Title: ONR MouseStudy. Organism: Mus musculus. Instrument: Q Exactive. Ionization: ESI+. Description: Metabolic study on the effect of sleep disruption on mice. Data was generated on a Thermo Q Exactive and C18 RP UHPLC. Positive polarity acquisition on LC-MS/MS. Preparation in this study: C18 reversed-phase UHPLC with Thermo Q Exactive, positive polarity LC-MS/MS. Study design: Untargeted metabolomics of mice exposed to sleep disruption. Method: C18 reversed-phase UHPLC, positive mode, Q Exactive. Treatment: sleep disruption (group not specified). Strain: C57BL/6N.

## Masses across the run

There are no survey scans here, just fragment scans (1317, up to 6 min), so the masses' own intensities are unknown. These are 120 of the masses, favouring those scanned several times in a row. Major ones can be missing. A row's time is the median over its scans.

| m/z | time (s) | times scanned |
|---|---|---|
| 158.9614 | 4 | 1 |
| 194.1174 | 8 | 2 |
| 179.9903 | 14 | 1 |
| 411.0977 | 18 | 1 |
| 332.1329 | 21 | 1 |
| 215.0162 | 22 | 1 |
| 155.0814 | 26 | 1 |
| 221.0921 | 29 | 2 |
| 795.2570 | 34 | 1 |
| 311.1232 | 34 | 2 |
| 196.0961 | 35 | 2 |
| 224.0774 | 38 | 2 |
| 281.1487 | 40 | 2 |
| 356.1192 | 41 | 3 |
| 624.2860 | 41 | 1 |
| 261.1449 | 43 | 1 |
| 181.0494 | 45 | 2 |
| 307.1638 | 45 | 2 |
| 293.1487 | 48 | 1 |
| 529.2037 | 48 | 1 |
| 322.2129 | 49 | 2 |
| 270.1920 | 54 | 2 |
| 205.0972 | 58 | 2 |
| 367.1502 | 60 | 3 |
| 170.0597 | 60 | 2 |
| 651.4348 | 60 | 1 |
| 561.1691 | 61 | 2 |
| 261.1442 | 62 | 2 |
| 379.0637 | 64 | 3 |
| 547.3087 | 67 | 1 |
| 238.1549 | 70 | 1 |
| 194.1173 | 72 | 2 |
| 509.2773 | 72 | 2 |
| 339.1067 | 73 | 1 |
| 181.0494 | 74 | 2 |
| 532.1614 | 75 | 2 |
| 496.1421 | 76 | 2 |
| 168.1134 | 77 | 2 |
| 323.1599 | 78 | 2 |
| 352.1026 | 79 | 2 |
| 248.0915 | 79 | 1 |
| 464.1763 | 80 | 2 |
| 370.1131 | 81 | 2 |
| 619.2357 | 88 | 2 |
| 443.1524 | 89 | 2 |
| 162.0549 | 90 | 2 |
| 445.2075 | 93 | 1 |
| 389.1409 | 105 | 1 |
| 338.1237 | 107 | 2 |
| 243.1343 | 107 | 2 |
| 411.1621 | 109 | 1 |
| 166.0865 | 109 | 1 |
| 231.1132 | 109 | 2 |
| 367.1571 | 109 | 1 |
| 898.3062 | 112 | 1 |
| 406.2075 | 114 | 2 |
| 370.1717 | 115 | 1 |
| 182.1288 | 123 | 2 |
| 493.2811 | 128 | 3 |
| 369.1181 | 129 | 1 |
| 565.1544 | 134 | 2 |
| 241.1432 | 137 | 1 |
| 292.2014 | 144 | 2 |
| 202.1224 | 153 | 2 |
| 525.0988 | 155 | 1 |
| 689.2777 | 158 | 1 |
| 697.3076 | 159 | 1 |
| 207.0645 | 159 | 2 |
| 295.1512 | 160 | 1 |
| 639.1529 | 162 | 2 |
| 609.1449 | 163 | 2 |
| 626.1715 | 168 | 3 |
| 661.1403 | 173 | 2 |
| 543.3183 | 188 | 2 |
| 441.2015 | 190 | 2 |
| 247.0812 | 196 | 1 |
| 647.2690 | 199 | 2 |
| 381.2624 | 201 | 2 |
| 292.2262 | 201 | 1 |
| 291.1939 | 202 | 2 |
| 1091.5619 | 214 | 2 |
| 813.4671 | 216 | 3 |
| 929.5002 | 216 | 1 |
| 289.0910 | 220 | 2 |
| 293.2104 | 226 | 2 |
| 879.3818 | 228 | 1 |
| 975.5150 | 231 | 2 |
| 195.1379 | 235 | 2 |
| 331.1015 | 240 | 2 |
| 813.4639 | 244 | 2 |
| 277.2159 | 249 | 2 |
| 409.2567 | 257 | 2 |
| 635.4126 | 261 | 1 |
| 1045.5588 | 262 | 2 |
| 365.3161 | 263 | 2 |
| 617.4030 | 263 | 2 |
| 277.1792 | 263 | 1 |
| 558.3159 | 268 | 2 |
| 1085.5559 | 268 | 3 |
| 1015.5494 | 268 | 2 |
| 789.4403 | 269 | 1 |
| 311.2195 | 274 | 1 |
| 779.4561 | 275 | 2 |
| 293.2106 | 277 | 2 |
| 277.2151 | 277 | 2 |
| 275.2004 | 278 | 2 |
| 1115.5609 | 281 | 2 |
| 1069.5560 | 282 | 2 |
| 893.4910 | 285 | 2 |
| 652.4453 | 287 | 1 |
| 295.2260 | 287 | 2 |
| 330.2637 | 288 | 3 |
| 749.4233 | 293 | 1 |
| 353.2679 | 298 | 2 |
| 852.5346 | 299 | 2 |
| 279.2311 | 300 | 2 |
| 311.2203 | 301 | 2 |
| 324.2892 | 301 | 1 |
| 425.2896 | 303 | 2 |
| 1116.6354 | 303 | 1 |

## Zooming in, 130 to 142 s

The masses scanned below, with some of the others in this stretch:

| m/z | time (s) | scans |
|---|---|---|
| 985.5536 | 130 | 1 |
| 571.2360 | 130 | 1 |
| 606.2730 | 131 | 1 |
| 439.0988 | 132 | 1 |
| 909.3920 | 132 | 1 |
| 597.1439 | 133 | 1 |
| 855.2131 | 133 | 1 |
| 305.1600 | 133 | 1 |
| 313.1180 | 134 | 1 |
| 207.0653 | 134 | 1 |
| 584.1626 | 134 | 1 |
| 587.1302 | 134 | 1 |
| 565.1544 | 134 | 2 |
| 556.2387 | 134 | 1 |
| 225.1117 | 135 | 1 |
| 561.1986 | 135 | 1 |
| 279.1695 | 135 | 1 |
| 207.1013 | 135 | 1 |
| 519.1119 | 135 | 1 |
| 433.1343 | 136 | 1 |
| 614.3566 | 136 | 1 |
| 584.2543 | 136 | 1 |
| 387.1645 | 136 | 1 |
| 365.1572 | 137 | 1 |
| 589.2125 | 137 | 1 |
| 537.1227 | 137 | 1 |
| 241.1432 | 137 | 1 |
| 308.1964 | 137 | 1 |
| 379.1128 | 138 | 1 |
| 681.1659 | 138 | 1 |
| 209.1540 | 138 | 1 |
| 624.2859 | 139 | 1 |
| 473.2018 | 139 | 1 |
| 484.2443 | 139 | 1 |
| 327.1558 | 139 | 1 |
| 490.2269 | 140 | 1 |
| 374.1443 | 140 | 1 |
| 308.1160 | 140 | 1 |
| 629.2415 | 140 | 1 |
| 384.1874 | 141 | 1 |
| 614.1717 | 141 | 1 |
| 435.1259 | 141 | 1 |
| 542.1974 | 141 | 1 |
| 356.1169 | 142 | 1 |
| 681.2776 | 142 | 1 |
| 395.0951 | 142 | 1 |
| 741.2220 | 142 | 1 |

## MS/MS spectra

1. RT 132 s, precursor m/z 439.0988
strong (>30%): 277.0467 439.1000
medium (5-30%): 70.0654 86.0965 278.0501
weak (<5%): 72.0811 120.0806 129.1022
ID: Likely formula C21H20O9 ([M+Na]+, ion C21H20NaO9+).
Peak assignments:
439.1000: C21H20NaO9+ (precursor)
277.0467: C15H10NaO4+
Structure candidates for C21H20O9 [M+Na]+, most likely first:
Cc1cc(O)c2c(c1)C(=O)c1cccc(OC3OC(CO)C(O)C(O)C3O)c1C2=O: 0.17
Chrysophanein, Cc1cc(OC2OC(CO)C(O)C(O)C2O)c2c(c1)C(=O)c1cccc(O)c1C2=O: 0.09
Toringin, O=c1cc(-c2ccccc2)oc2cc(O)cc(OC3OC(CO)C(O)C(O)C3O)c12: 0.04
other: 0.70

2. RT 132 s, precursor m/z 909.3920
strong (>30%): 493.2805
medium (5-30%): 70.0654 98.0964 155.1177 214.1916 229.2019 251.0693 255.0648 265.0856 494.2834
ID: Small ions: 98.0964 C6H12N+, 70.0654 C4H8N+. No confident formula. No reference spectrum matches.

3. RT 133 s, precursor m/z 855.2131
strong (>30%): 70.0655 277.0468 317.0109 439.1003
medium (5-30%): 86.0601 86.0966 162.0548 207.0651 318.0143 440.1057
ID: Elutes with scan 1, and the two masses fit one molecule, C21H20O9, as [M+Na]+ there and [2M+Na]+ here. From this scan alone: Small ions: 86.0966 C5H12N+, 86.0601 C4H8NO+, 70.0655 C4H8N+. No confident formula. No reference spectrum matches.

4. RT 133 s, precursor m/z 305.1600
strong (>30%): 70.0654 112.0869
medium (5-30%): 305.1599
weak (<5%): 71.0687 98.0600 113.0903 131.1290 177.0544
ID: Best ion formula, uncertain: C15H21N4O3+.
Peak assignments:
305.1599: C15H21N4O3+ (precursor)
112.0869: C5H10N3+
70.0654: C4H8N+
Structure candidates for C15H20N4O3 [M+H]+, most likely first:
COc1cc(C=CC(=O)NC2CCCN2C(=N)N)ccc1O (in silico): 0.13
other: 0.87

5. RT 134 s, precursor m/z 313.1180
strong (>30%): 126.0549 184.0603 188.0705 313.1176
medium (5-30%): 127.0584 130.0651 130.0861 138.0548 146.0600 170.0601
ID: Tentatively Calipyridone C, Cc1cc(O)cc(=O)n1C(Cc1c[nH]c2ccccc12)C(=O)O (C17H16N2O4, [M+H]+).
Peak assignments:
313.1176: C17H17N2O4+ (precursor)
188.0705: C11H10NO2+
184.0603: C8H10NO4+
170.0601: C11H8NO+
146.0600: C9H8NO+
138.0548: C7H8NO2+
130.0651: C9H8N+
126.0549: C6H8NO2+
Structure candidates for C17H16N2O4 [M+H]+, most likely first:
Calipyridone C, Cc1cc(O)cc(=O)n1C(Cc1c[nH]c2ccccc12)C(=O)O: 0.51
2-(2,6-dihydroxyanilino)-3-(1H-indol-3-yl)propanoic acid, O=C(O)C(Cc1c[nH]c2ccccc12)Nc1c(O)cccc1O: 0.03
other: 0.46

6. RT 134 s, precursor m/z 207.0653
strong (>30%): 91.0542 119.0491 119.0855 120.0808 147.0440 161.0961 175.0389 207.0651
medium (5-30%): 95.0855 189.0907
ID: Neutral losses: CH4O to 175.0389, C2H4O2 to 147.0440. Small ions: 119.0855 C9H11+, 91.0542 C7H7+. No confident formula. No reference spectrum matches.

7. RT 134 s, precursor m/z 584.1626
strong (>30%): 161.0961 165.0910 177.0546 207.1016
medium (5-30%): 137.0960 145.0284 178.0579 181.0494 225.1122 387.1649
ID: Best ion formula, uncertain: C25H30NO15+. A better scan would help confirm this.
Peak assignments:
225.1122: C12H17O4+
207.1016: C12H15O3+
181.0494: C9H9O4+
177.0546: C10H9O3+
165.0910: C10H13O2+
161.0961: C11H13O+
145.0284: C9H5O2+
137.0960: C9H13O+

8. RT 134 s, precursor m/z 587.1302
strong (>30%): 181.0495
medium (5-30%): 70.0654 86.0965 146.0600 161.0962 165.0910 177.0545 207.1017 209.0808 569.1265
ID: Small ions: 86.0965 C5H12N+, 70.0654 C4H8N+. No confident formula. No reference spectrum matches.

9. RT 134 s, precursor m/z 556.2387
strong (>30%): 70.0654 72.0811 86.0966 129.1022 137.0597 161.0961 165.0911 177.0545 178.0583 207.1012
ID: Ion formula C26H38NO12+; adduct and structure open.
Peak assignments:
207.1012: C12H15O3+
177.0545: C10H9O3+
165.0911: C10H13O2+
161.0961: C11H13O+
137.0597: C8H9O2+

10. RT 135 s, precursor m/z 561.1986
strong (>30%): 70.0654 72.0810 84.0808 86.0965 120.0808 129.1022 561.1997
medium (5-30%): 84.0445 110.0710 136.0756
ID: Small ions: 120.0808 C8H10N+, 110.0710 C5H8N3+, 86.0965 C5H12N+, 84.0808 C5H10N+, 84.0445 C4H6NO+, 72.0810 C4H10N+, 70.0654 C4H8N+. No confident formula. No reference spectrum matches.

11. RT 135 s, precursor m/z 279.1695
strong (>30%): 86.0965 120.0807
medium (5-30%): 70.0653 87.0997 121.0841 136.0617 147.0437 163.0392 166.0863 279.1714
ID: [M+H]+ of C15H22N2O3. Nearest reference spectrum H-Leu-Phe-OH, CC(C)CC(N)C(=O)NC(Cc1ccccc1)C(=O)O; the fit is partial, so an isomer is as likely. Class: Organic acids and derivatives > Carboxylic acids and derivatives.
Peak assignments:
279.1714: C15H23N2O3+ (precursor)
166.0863: C9H12NO2+
120.0807: C8H10N+
86.0965: C5H12N+
70.0653: C4H8N+

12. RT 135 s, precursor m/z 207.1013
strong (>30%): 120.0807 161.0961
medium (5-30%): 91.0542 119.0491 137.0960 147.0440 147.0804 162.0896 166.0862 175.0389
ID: Neutral losses: CH2O2 to 161.0961, C2H4O2 to 147.0804. Small ions: 91.0542 C7H7+. No confident formula. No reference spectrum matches.

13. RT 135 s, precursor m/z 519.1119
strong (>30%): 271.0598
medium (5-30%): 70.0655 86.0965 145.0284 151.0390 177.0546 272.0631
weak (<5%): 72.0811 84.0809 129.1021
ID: Small ions: 86.0965 C5H12N+, 70.0655 C4H8N+. No confident formula. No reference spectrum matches.

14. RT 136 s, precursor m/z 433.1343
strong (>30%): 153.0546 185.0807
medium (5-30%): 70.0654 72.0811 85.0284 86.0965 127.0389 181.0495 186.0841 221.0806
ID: Small ions: 86.0965 C5H12N+, 85.0284 C4H5O2+, 72.0811 C4H10N+, 70.0654 C4H8N+. Candidate ion formulas, none certain: C19H21N4O8+, score 0.11. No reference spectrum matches.

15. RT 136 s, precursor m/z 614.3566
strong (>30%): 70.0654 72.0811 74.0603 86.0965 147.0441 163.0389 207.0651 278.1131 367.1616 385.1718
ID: Small ions: 86.0965 C5H12N+, 74.0603 C3H8NO+, 72.0811 C4H10N+, 70.0654 C4H8N+. No confident formula. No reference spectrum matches.

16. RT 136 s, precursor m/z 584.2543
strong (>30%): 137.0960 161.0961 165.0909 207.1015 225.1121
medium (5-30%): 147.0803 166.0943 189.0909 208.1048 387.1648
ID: Likely formula C24H38O15 ([M+NH4]+, ion C24H42NO15+).
Peak assignments:
387.1648: C18H27O9+
225.1121: C12H17O4+
207.1015: C12H15O3+
189.0909: C12H13O2+
165.0909: C10H13O2+
161.0961: C11H13O+
147.0803: C10H11O+
137.0960: C9H13O+

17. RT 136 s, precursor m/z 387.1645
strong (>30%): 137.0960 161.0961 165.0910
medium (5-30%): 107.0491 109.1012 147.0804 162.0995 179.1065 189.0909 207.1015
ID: Ion formula C18H27O9+; adduct and structure open.
Peak assignments:
207.1015: C12H15O3+
189.0909: C12H13O2+
179.1065: C11H15O2+
165.0910: C10H13O2+
161.0961: C11H13O+
147.0804: C10H11O+
137.0960: C9H13O+
109.1012: C8H13+
107.0491: C7H7O+

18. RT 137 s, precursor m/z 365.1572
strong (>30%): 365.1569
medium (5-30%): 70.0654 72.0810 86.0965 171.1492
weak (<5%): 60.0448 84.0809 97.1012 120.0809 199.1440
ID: Best ion formula, uncertain: C15H21N6O5+. The call may need more than this one scan.
Peak assignments:
365.1569: C15H21N6O5+ (precursor)
120.0809: C8H10N+
97.1012: C7H13+
86.0965: C5H12N+
84.0809: C5H10N+
72.0810: C4H10N+
70.0654: C4H8N+
60.0448: C2H6NO+

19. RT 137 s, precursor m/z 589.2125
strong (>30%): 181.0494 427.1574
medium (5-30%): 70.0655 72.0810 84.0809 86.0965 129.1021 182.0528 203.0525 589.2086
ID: Appears at about the same time as scan 16, and the two masses fit one molecule, C24H38O15, as [M+NH4]+ there and [M+Na]+ here. From this scan alone: Neutral losses: C6H10O5 to 427.1574. Small ions: 86.0965 C5H12N+, 84.0809 C5H10N+, 72.0810 C4H10N+, 70.0655 C4H8N+. No confident formula. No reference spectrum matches.

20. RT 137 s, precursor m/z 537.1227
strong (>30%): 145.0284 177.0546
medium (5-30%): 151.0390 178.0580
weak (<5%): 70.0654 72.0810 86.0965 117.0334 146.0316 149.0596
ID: Best ion formula, uncertain: C24H25O14+.
Peak assignments:
177.0546: C10H9O3+
151.0390: C8H7O3+
145.0284: C9H5O2+

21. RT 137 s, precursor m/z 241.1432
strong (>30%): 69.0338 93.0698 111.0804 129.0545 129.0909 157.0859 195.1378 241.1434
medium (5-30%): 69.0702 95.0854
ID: Likely formula C13H20O4 ([M+H]+, ion C13H21O4+).
Peak assignments:
241.1434: C13H21O4+ (precursor)
195.1378: C12H19O2+
157.0859: C8H13O3+
129.0909: C7H13O2+
129.0545: C6H9O3+
111.0804: C7H11O+
95.0854: C7H11+
93.0698: C7H9+
69.0702: C5H9+
69.0338: C4H5O+

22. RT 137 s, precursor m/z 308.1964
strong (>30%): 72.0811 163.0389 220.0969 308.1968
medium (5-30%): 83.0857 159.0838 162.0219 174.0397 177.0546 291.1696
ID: Ion formula C16H26N3O3+; adduct and structure open.
Peak assignments:
308.1968: C16H26N3O3+ (precursor)
291.1696: C16H23N2O3+
220.0969: C12H14NO3+
177.0546: C10H9O3+
163.0389: C9H7O3+
83.0857: C6H11+
72.0811: C4H10N+

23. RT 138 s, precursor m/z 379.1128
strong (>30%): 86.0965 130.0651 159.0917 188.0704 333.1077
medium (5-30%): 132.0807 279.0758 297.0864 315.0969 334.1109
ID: Likely formula C17H18N2O8 ([M+H]+, ion C17H19N2O8+). Class: Carboxylic acids and derivatives.
Peak assignments:
333.1077: C16H17N2O6+
315.0969: C16H15N2O5+
297.0864: C16H13N2O4+
279.0758: C16H11N2O3+
188.0704: C11H10NO2+
159.0917: C10H11N2+
132.0807: C9H10N+
130.0651: C9H8N+
86.0965: C5H12N+
Structure candidates for C17H18N2O8 [M+H]+, most likely first:
NC(Cc1c[nH]c2ccccc12)C(=O)OC(=O)CC(O)(CC(=O)O)C(=O)O: 0.07
O=C(O)CC(O)(CC(=O)O)C(=O)NC(Cc1c[nH]c2ccccc12)C(=O)O (in silico): 0.06
O=C(O)CC(O)(CC(=O)NC(Cc1c[nH]c2ccccc12)C(=O)O)C(=O)O (in silico): 0.04
other: 0.83

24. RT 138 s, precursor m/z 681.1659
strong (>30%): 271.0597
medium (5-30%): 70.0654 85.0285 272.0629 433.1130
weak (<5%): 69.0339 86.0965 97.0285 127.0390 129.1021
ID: Tentatively O=C(O)CC(=O)OCC1OC(Oc2ccc(-c3cc(=O)c4c(O)cc(OC5OC(CO)C(O)C(O)C5O)cc4o3)cc2)C(O)C(O)C1O or a related isomer (C30H32O18, [M+H]+).
Peak assignments:
433.1130: C21H21O10+
271.0597: C15H11O5+
127.0390: C6H7O3+
85.0285: C4H5O2+

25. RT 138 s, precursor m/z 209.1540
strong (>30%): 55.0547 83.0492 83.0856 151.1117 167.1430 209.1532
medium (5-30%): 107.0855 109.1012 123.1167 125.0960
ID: Neutral losses: C2H2O to 167.1430. Candidate ion formulas, none certain: C13H21O2+, score 0.84. If C13H21O2+: assigned product ions: 167.1430 C11H19O+, 151.1117 C10H15O+, 125.0960 C8H13O+, 123.1167 C9H15+, 109.1012 C8H13+, 107.0855 C8H11+, 83.0856 C6H11+, 83.0492 C5H7O+, 55.0547 C4H7+. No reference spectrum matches.

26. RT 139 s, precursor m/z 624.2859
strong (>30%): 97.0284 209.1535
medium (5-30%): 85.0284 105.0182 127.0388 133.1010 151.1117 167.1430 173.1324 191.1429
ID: Tentatively CC(CCC1C(CO)=CC(=O)CC1(C)C)OC1OC(COC(=O)CC(=O)O)C(O)C(O)C1OC1OCC(O)(CO)C1O or a related isomer (C27H42O15, [M+NH4]+).
Peak assignments:
209.1535: C13H21O2+
191.1429: C13H19O+
173.1324: C13H17+
167.1430: C11H19O+
151.1117: C10H15O+
133.1010: C10H13+
127.0388: C6H7O3+
105.0182: C3H5O4+
97.0284: C5H5O2+
85.0284: C4H5O2+
Structure candidates for C27H42O15 [M+NH4]+, most likely first:
CC(CCC1C(CO)=CC(=O)CC1(C)C)OC1OC(COC(=O)CC(=O)O)C(O)C(O)C1OC1OCC(O)(CO)C1O: 0.23
other: 0.77

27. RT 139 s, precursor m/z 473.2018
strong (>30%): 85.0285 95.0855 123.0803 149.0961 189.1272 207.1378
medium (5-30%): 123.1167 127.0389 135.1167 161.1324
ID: Neutral losses: C12H20O10 to 149.0961. Small ions: 161.1324 C12H17+, 135.1167 C10H15+, 123.1167 C9H15+, 95.0855 C7H11+, 85.0285 C4H5O2+. No confident formula. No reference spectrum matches.

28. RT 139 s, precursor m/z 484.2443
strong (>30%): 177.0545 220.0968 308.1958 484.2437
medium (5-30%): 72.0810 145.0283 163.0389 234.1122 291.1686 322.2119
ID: C26H33N3O6, [M+H]+: Caffeoyl,feruloyl-spermidine or an isomer (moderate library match). COc1cc(C=CC(=O)NCCCCNCCCNC(=O)C=Cc2ccc(O)c(O)c2)ccc1O. Belongs to Cinnamic acids and derivatives.
Peak assignments:
484.2437: C26H34N3O6+ (precursor)
322.2119: C17H28N3O3+
308.1958: C16H26N3O3+
291.1686: C16H23N2O3+
220.0968: C12H14NO3+
177.0545: C10H9O3+
163.0389: C9H7O3+

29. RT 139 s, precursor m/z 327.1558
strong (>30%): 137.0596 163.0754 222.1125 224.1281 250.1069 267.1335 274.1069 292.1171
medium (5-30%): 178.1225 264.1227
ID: Neutral losses: C2H4O2 to 267.1335. Candidate ion formulas, none certain: C15H23N2O6+, score 0.44. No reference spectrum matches.

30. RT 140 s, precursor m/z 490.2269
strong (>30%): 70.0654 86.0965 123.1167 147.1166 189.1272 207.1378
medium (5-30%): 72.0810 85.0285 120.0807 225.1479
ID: Ion formula C22H36NO11+; adduct and structure open.
Peak assignments:
225.1479: C13H21O3+
207.1378: C13H19O2+
189.1272: C13H17O+
147.1166: C11H15+
123.1167: C9H15+
85.0285: C4H5O2+

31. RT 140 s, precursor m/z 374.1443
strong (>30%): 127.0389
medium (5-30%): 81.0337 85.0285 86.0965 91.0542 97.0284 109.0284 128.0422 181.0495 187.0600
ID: Tentatively O=C(O)CC(=O)OCC1OC(OCc2ccccc2)C(O)C(O)C1O or a related isomer (C16H20O9, [M+NH4]+).
Peak assignments:
187.0600: C8H11O5+
181.0495: C9H9O4+
127.0389: C6H7O3+
109.0284: C6H5O2+
97.0284: C5H5O2+
91.0542: C7H7+
85.0285: C4H5O2+
81.0337: C5H5O+

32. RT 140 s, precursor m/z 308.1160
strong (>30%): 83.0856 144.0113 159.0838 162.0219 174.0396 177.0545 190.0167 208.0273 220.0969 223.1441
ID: Candidate ion formulas, none certain: C12H22NO6S+, score 0.71. The first would be C12H21NO6S as [M+H]+. If C12H22NO6S+: assigned ions: 220.0969 C12H14NO3+, 208.0273 C6H10NO5S+, 190.0167 C6H8NO4S+, 177.0545 C10H9O3+, 174.0396 C6H8NO5+, 162.0219 C5H8NO3S+, 159.0838 C8H15OS+, 144.0113 C5H6NO2S+, 83.0856 C6H11+. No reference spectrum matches.

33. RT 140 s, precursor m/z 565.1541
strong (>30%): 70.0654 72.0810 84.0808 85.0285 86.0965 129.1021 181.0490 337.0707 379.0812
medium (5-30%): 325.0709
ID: Small ions: 86.0965 C5H12N+, 85.0285 C4H5O2+, 84.0808 C5H10N+, 72.0810 C4H10N+, 70.0654 C4H8N+. No confident formula. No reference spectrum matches.

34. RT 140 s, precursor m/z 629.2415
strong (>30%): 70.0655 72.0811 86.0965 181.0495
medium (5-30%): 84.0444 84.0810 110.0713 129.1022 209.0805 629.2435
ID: Appears at about the same time as scan 26, and the two masses fit one molecule, C27H42O15, as [M+NH4]+ there and [M+Na]+ here. Going by this scan only: Small ions: 86.0965 C5H12N+, 84.0810 C5H10N+, 84.0444 C4H6NO+, 72.0811 C4H10N+, 70.0655 C4H8N+. No confident formula. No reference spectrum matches.

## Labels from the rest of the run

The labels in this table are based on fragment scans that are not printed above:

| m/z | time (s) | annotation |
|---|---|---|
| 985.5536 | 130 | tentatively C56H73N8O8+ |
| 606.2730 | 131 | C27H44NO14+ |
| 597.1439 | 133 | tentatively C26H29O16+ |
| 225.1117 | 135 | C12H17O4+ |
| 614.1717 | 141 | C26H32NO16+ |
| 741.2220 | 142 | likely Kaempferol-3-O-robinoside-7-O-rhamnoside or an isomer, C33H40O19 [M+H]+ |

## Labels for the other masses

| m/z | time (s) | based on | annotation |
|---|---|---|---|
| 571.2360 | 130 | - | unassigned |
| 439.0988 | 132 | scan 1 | probably C21H20O9 [M+Na]+ |
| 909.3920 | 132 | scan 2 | unassigned |
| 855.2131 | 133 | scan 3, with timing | probably [2M+Na]+ of the molecule that gives 439.0988 (C21H20O9) |
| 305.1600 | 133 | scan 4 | tentatively C15H21N4O3+ |
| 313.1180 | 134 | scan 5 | tentatively Calipyridone C, C17H16N2O4 [M+H]+ |
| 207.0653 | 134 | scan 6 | unassigned |
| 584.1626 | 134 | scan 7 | tentatively C25H30NO15+ |
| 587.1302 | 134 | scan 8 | unassigned |
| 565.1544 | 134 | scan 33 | unassigned |
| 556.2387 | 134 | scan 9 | C26H38NO12+ |
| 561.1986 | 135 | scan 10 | unassigned |
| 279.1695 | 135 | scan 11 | tentatively H-Leu-Phe-OH or an isomer, C15H22N2O3 [M+H]+ |
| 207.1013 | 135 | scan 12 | unassigned |
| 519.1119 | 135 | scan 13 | unassigned |
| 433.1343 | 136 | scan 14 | unassigned |
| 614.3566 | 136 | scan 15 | unassigned |
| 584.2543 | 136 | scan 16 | probably C24H38O15 [M+NH4]+ |
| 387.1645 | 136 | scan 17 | C18H27O9+ |
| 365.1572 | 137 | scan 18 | tentatively C15H21N6O5+ |
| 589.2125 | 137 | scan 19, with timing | probably [M+Na]+ of the molecule that gives 584.2543 (C24H38O15) |
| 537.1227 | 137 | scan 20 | tentatively C24H25O14+ |
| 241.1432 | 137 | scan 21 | probably C13H20O4 [M+H]+ |
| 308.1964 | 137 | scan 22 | C16H26N3O3+ |
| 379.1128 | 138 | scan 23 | probably C17H18N2O8 [M+H]+ |
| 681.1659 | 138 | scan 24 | tentatively O=C(O)CC(=O)OCC1OC(Oc2ccc(-c3cc(=O)c4c(O)cc(OC5OC(CO)C(O)C(O)C5O)cc4o3)cc2)C(O)C(O)C1O or an isomer, C30H32O18 [M+H]+ |
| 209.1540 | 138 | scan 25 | unassigned |
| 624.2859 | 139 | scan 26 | tentatively CC(CCC1C(CO)=CC(=O)CC1(C)C)OC1OC(COC(=O)CC(=O)O)C(O)C(O)C1OC1OCC(O)(CO)C1O or an isomer, C27H42O15 [M+NH4]+ |
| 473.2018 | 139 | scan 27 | unassigned |
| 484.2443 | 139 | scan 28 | tentatively Caffeoyl,feruloyl-spermidine or an isomer, C26H33N3O6 [M+H]+ |
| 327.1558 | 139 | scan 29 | unassigned |
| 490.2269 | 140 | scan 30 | C22H36NO11+ |
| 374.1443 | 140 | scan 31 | tentatively O=C(O)CC(=O)OCC1OC(OCc2ccccc2)C(O)C(O)C1O or an isomer, C16H20O9 [M+NH4]+ |
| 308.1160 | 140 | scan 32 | unassigned |
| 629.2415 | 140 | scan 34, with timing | probably [M+Na]+ of the molecule that gives 624.2859 (C27H42O15) |
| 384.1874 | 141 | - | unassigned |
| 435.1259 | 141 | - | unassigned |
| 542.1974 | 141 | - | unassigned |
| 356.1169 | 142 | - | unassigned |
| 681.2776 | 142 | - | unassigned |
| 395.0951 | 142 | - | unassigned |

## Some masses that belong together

- At 132 s, 2 masses probably come from one molecule, C21H20O9: 439.0988 [M+Na]+ and 855.2131 [2M+Na]+.
- At 136 s, 2 masses probably come from one molecule, C24H38O15: 584.2543 [M+NH4]+ and 589.2125 [M+Na]+.
- At 139 s, 2 masses probably come from one molecule, tentatively CC(CCC1C(CO)=CC(=O)CC1(C)C)OC1OC(COC(=O)CC(=O)O)C(O)C(O)C1OC1OCC(O)(CO)C1O or an isomer (C27H42O15): 624.2859 [M+NH4]+ and 629.2415 [M+Na]+.